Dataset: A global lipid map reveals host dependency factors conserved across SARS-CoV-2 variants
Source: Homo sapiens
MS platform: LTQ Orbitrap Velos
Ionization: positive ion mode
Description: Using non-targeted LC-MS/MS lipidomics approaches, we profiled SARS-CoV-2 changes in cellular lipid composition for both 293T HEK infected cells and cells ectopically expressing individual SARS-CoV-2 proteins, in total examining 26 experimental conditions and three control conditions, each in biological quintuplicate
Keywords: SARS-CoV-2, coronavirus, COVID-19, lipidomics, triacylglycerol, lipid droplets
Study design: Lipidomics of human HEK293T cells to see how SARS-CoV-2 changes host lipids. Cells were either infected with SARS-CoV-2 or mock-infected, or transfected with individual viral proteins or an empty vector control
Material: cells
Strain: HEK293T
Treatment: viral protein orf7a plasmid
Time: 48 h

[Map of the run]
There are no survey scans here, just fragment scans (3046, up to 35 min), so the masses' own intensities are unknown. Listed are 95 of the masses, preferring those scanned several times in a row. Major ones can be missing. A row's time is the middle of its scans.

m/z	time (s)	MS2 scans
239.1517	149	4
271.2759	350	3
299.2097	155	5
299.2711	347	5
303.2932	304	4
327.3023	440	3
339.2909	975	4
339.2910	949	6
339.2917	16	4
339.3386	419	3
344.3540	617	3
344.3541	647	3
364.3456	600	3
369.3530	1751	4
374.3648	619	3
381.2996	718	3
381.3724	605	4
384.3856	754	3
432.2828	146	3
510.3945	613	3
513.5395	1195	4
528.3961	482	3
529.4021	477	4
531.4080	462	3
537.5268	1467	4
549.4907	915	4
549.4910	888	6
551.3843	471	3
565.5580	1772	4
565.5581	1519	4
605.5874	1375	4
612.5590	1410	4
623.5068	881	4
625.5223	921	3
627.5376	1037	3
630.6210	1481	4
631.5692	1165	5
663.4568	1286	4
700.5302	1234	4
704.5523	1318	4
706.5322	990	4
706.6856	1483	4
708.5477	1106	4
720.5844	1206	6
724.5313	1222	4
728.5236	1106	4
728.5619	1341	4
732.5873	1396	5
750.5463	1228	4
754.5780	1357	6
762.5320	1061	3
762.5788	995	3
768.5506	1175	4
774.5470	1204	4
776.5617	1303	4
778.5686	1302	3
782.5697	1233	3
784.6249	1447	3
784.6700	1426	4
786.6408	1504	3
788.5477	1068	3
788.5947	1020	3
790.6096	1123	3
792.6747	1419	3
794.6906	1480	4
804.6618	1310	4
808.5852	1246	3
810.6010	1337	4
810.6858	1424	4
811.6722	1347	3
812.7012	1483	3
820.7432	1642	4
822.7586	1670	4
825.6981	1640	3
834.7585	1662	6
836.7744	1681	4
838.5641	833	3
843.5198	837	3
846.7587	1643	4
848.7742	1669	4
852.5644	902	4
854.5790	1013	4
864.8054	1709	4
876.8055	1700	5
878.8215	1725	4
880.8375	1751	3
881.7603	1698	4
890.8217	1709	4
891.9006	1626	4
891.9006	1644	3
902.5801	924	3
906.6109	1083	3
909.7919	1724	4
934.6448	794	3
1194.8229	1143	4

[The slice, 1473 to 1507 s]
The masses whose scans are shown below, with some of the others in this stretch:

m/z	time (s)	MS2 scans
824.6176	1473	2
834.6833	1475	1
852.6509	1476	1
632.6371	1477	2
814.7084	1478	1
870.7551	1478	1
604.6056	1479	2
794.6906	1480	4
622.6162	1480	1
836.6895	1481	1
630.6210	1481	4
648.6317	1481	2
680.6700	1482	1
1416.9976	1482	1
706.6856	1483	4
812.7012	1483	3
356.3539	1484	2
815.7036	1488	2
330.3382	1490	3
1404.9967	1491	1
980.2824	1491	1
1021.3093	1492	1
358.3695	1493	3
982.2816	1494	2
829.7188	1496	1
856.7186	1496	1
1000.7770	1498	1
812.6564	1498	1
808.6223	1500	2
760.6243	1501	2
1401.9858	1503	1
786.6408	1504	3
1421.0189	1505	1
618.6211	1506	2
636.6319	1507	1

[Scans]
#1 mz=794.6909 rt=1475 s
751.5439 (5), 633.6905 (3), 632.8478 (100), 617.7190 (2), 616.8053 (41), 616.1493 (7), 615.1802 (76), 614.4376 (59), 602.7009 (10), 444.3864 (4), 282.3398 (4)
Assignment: Ion formula C48H92NO7+; adduct and structure open. A better scan would help confirm this. Much of the strong signal is not assigned to this ion.

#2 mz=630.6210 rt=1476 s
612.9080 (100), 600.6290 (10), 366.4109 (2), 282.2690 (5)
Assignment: Ion formula C42H80NO2+; adduct and structure open. A better scan would help confirm this. Much of the strong signal is not assigned to this ion.

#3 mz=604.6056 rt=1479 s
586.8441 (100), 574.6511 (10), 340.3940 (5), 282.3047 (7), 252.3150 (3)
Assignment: Ion formula C40H78NO2+; adduct and structure open. A better scan would help confirm this. Much of the strong signal is not assigned to this ion.

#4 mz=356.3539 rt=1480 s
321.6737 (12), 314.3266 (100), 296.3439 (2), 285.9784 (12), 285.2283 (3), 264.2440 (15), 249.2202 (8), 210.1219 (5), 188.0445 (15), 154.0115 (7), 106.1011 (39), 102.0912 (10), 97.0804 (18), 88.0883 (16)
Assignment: Ion formula C22H46NO2+; adduct and structure open. Much of the strong signal is not assigned to this ion.

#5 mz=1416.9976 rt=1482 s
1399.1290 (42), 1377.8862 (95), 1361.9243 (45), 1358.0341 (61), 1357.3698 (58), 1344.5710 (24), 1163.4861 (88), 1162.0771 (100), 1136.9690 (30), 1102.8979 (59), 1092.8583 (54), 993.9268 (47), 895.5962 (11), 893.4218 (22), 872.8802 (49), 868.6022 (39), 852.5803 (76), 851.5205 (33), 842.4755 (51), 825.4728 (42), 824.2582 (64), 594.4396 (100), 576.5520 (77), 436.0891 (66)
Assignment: Ion formula probably C77H144NO17P2+.

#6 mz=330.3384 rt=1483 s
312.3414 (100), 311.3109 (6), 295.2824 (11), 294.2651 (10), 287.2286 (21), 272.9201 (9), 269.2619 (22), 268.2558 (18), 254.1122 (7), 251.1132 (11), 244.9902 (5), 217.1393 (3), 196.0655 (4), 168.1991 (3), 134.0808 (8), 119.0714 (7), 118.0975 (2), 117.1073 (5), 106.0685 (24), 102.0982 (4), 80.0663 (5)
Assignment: Ion formula probably C20H44NO2+. Much of the strong signal is not assigned to this ion.

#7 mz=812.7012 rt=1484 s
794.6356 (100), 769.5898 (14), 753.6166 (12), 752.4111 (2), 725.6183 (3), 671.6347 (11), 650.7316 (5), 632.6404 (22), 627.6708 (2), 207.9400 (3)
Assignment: Ion formula C48H94NO8+; adduct and structure open. A better scan would help confirm this. Much of the strong signal is not assigned to this ion.

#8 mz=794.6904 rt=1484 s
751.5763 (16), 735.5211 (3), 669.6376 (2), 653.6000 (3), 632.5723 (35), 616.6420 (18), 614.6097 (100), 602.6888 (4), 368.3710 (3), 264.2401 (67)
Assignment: Likely formula C48H93NO8 ([M+H-H2O]+, ion C48H92NO7+). A better scan would help confirm this. (p = 0.92).
Assigned peaks: 614.6097 = C38H80NO4+ | 616.6420 = C42H82NO+

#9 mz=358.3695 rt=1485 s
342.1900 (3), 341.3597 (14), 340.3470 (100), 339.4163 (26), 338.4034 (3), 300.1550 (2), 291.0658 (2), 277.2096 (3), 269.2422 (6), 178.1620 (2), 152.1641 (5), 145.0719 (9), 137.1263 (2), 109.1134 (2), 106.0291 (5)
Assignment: Ion formula C22H48NO2+; adduct and structure open. A better scan would help confirm this. Much of the strong signal is not assigned to this ion.

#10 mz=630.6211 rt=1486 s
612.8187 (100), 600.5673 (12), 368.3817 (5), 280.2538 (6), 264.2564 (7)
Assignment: Ion formula C42H80NO2+; adduct and structure open. A better scan would help confirm this. Much of the strong signal is not assigned to this ion.

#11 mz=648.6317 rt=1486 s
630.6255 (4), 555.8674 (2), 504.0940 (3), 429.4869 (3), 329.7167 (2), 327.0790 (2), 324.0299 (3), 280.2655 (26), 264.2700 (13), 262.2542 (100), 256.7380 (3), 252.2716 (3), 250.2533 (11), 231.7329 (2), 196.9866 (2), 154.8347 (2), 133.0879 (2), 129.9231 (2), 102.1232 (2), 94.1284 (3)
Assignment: Likely formula C42H81NO3 ([M+H]+, ion C42H82NO3+). A better scan would help confirm this. (p = 0.93).
Assigned peaks: 262.2542 = C18H32N+ | 264.2700 = C18H34N+ | 280.2655 = C18H34NO+

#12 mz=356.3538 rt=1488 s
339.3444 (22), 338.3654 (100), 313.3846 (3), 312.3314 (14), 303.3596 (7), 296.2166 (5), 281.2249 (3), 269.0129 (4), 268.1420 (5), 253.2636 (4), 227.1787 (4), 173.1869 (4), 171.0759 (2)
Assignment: Ion formula probably C22H46NO2+. Much of the strong signal is not assigned to this ion.

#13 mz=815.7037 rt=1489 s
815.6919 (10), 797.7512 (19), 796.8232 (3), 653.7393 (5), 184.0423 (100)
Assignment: Ion formula probably C47H96N2O6P+.

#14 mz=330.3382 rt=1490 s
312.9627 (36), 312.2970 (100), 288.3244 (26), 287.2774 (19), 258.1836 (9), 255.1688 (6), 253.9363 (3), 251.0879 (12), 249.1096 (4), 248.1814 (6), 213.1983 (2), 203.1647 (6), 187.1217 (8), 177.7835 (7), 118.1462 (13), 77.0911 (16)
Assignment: Ion formula probably C20H44NO2+. Much of the strong signal is not assigned to this ion.

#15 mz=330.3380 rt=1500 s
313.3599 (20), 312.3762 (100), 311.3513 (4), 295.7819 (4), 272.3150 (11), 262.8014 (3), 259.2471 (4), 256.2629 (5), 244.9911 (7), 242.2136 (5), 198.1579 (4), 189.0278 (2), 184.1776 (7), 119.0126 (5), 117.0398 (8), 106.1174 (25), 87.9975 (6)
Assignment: Ion formula probably C20H44NO2+. Much of the strong signal is not assigned to this ion.

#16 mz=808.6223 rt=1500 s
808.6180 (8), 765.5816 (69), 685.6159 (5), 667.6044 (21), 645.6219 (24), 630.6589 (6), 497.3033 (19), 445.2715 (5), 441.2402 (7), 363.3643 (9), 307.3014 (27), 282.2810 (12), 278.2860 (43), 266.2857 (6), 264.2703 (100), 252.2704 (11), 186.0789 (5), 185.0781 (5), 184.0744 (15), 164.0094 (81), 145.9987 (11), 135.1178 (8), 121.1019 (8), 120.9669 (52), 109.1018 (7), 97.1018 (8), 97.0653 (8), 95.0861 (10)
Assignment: Ion formula probably C47H87NO7P+. A better scan would help confirm this. (p = 0.75).
Assigned peaks: 95.0861 = C7H11+ | 97.0653 = C6H9O+ | 97.1018 = C7H13+ | 109.1018 = C8H13+ | 121.1019 = C9H13+ | 135.1178 = C10H15+ | 184.0744 = C5H15NO4P+ | 252.2704 = C17H34N+ | 264.2703 = C18H34N+ | 266.2857 = C18H36N+ | 278.2860 = C19H36N+ | 282.2810 = C18H36NO+ | 307.3014 = C21H39O+ | 363.3643 = C25H47O+ | 630.6589 = C43H84NO+ | 645.6219 = C43H81O3+ | 667.6044 = C45H79O3+ | 685.6159 = C45H81O4+ | 765.5816 = C45H82O7P+ loss of C2H5N | 808.6180 = C47H87NO7P+ precursor

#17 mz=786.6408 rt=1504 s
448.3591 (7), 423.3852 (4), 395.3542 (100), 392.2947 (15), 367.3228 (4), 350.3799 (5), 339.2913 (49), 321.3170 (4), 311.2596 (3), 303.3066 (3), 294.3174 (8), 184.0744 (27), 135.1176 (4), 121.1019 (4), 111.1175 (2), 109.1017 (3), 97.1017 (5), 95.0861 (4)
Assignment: Tentatively the lipid PE O-40:2 (C45H88NO7P, [M+H]+). (p = 0.62).
Assigned peaks: 95.0861 = C7H11+ | 97.1017 = C7H13+ | 184.0744 = C5H15NO4P+ | 294.3174 = C20H40N+ | 339.2913 = C21H39O3+ | 350.3799 = C24H48N+ | 392.2947 = C20H43NO4P+ | 395.3542 = C25H47O3+ | 423.3852 = C27H51O3+ | 448.3591 = C24H51NO4P+

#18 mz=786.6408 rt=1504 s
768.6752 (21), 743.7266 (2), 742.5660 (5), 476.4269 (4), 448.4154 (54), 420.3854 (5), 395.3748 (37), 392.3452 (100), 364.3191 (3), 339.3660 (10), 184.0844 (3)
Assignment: Ion formula probably C45H89NO7P+. A better scan would help confirm this.

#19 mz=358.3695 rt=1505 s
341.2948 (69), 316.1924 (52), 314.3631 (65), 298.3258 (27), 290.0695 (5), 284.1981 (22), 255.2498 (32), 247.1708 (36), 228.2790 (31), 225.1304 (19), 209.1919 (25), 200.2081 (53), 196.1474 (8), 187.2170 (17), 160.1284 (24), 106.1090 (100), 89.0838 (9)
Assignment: Ion formula C22H48NO2+; adduct and structure open.

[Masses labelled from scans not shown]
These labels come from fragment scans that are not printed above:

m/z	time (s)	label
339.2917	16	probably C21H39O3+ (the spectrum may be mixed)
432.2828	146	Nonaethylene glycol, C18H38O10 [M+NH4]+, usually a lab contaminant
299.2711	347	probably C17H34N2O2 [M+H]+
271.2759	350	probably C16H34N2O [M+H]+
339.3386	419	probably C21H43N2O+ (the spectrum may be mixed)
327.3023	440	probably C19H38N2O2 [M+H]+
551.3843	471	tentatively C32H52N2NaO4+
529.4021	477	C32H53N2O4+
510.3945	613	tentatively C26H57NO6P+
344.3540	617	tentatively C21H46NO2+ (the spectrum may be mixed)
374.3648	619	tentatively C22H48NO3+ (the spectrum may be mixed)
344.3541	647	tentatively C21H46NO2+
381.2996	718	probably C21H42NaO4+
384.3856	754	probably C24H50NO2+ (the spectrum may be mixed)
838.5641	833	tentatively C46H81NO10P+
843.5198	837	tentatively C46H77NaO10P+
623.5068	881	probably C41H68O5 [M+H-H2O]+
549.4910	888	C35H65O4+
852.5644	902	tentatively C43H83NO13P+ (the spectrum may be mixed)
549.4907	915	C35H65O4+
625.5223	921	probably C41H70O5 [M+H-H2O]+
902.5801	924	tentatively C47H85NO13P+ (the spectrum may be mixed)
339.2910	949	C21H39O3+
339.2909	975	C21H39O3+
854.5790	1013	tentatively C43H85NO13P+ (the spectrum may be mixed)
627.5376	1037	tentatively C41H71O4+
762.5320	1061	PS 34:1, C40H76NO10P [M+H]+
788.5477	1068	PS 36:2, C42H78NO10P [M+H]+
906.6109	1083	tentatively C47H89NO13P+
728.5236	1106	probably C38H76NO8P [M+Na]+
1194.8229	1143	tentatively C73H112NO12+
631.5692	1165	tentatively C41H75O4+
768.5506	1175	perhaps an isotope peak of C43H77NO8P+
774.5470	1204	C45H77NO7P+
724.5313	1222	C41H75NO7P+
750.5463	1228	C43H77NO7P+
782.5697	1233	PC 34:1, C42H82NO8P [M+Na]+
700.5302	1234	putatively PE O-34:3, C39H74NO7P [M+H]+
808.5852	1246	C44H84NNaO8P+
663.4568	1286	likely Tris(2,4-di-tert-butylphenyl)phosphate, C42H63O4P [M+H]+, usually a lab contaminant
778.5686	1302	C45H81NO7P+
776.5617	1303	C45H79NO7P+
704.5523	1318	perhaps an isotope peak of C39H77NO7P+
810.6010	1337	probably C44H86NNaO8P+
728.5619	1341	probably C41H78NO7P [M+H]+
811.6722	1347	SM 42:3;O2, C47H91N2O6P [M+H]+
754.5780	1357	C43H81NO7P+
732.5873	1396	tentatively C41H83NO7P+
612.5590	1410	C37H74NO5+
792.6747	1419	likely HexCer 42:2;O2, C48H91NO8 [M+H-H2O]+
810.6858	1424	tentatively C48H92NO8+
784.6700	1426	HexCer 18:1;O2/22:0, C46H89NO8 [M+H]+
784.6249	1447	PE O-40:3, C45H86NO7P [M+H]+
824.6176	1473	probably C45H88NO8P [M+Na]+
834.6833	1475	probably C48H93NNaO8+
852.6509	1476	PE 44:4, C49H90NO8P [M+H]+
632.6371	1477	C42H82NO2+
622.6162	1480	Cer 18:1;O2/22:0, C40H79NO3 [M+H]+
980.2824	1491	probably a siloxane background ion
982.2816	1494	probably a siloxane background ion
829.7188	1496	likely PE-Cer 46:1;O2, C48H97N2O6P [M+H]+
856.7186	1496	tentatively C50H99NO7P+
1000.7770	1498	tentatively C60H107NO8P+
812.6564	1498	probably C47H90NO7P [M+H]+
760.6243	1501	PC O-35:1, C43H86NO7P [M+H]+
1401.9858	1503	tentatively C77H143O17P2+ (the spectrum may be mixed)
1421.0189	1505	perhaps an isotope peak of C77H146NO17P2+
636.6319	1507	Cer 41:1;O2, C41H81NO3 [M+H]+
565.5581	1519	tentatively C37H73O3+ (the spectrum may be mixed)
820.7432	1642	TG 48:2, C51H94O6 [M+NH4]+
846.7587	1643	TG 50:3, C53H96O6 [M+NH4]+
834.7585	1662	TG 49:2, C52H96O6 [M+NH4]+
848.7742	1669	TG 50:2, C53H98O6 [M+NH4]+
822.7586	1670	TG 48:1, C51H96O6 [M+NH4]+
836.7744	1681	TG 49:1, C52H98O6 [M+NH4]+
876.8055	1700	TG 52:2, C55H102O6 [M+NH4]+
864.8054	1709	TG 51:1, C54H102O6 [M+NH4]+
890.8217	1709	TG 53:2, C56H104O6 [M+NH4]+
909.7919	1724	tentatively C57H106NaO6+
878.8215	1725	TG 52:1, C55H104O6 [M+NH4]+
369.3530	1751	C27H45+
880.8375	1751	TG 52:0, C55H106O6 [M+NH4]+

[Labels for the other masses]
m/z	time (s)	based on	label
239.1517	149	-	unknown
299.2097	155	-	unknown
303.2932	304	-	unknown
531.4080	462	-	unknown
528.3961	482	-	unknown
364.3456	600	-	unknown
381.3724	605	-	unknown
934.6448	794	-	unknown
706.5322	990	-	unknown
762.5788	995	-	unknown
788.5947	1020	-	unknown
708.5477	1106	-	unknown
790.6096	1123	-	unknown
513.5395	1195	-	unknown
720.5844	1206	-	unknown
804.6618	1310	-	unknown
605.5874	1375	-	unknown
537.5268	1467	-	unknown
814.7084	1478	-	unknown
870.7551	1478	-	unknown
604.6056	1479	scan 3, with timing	probably [M+H-H2O]+ of the molecule that gives 622.6162 (Cer 18:1;O2/22:0)
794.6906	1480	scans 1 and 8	probably C48H93NO8 [M+H-H2O]+
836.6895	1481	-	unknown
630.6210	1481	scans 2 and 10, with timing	probably [M+H-H2O]+ of the molecule that gives 648.6317 (C42H81NO3)
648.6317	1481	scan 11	probably C42H81NO3 [M+H]+
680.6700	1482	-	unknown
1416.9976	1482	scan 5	tentatively C77H144NO17P2+
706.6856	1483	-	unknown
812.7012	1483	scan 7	probably C48H94NO8+ (the spectrum may be mixed)
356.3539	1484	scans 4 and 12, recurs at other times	probably C22H46NO2+ (the spectrum may be mixed) (perhaps background, or a peak's tail)
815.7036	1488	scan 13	tentatively C47H96N2O6P+
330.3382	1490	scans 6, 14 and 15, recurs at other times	tentatively C20H44NO2+ (the spectrum may be mixed) (perhaps background, or a peak's tail)
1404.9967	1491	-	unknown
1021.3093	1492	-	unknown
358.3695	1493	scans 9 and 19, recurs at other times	probably C22H48NO2+ (the spectrum may be mixed) (perhaps background, or a peak's tail)
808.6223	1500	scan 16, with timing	tentatively C47H87NO7P+, though it may just be [M+Na]+ of the molecule that gives 786.6408 (tentatively PE O-40:2)
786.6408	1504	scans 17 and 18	tentatively PE O-40:2, C45H88NO7P [M+H]+
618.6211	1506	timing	probably [M+H-H2O]+ of the molecule that gives 636.6319 (Cer 41:1;O2)
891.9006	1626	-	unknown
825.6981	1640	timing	probably [M+Na]+ of the molecule that gives 820.7432 (TG 48:2)
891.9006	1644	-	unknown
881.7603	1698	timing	probably [M+Na]+ of the molecule that gives 876.8055 (TG 52:2)
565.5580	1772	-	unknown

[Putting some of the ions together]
- At 1480 s, 2 masses probably come from one molecule, Cer 18:1;O2/22:0 (C40H79NO3): 622.6162 [M+H]+ and 604.6056 [M+H-H2O]+.
- At 1481 s, 2 masses probably come from one molecule, C42H81NO3: 648.6317 [M+H]+ and 630.6210 [M+H-H2O]+.
- At 1507 s, 2 masses probably come from one molecule, Cer 41:1;O2 (C41H81NO3): 636.6319 [M+H]+ and 618.6211 [M+H-H2O]+.
- At 1642 s, 2 masses probably come from one molecule, TG 48:2 (C51H94O6): 820.7432 [M+NH4]+ and 825.6981 [M+Na]+.
- At 1700 s, 2 masses probably come from one molecule, TG 52:2 (C55H102O6): 876.8055 [M+NH4]+ and 881.7603 [M+Na]+.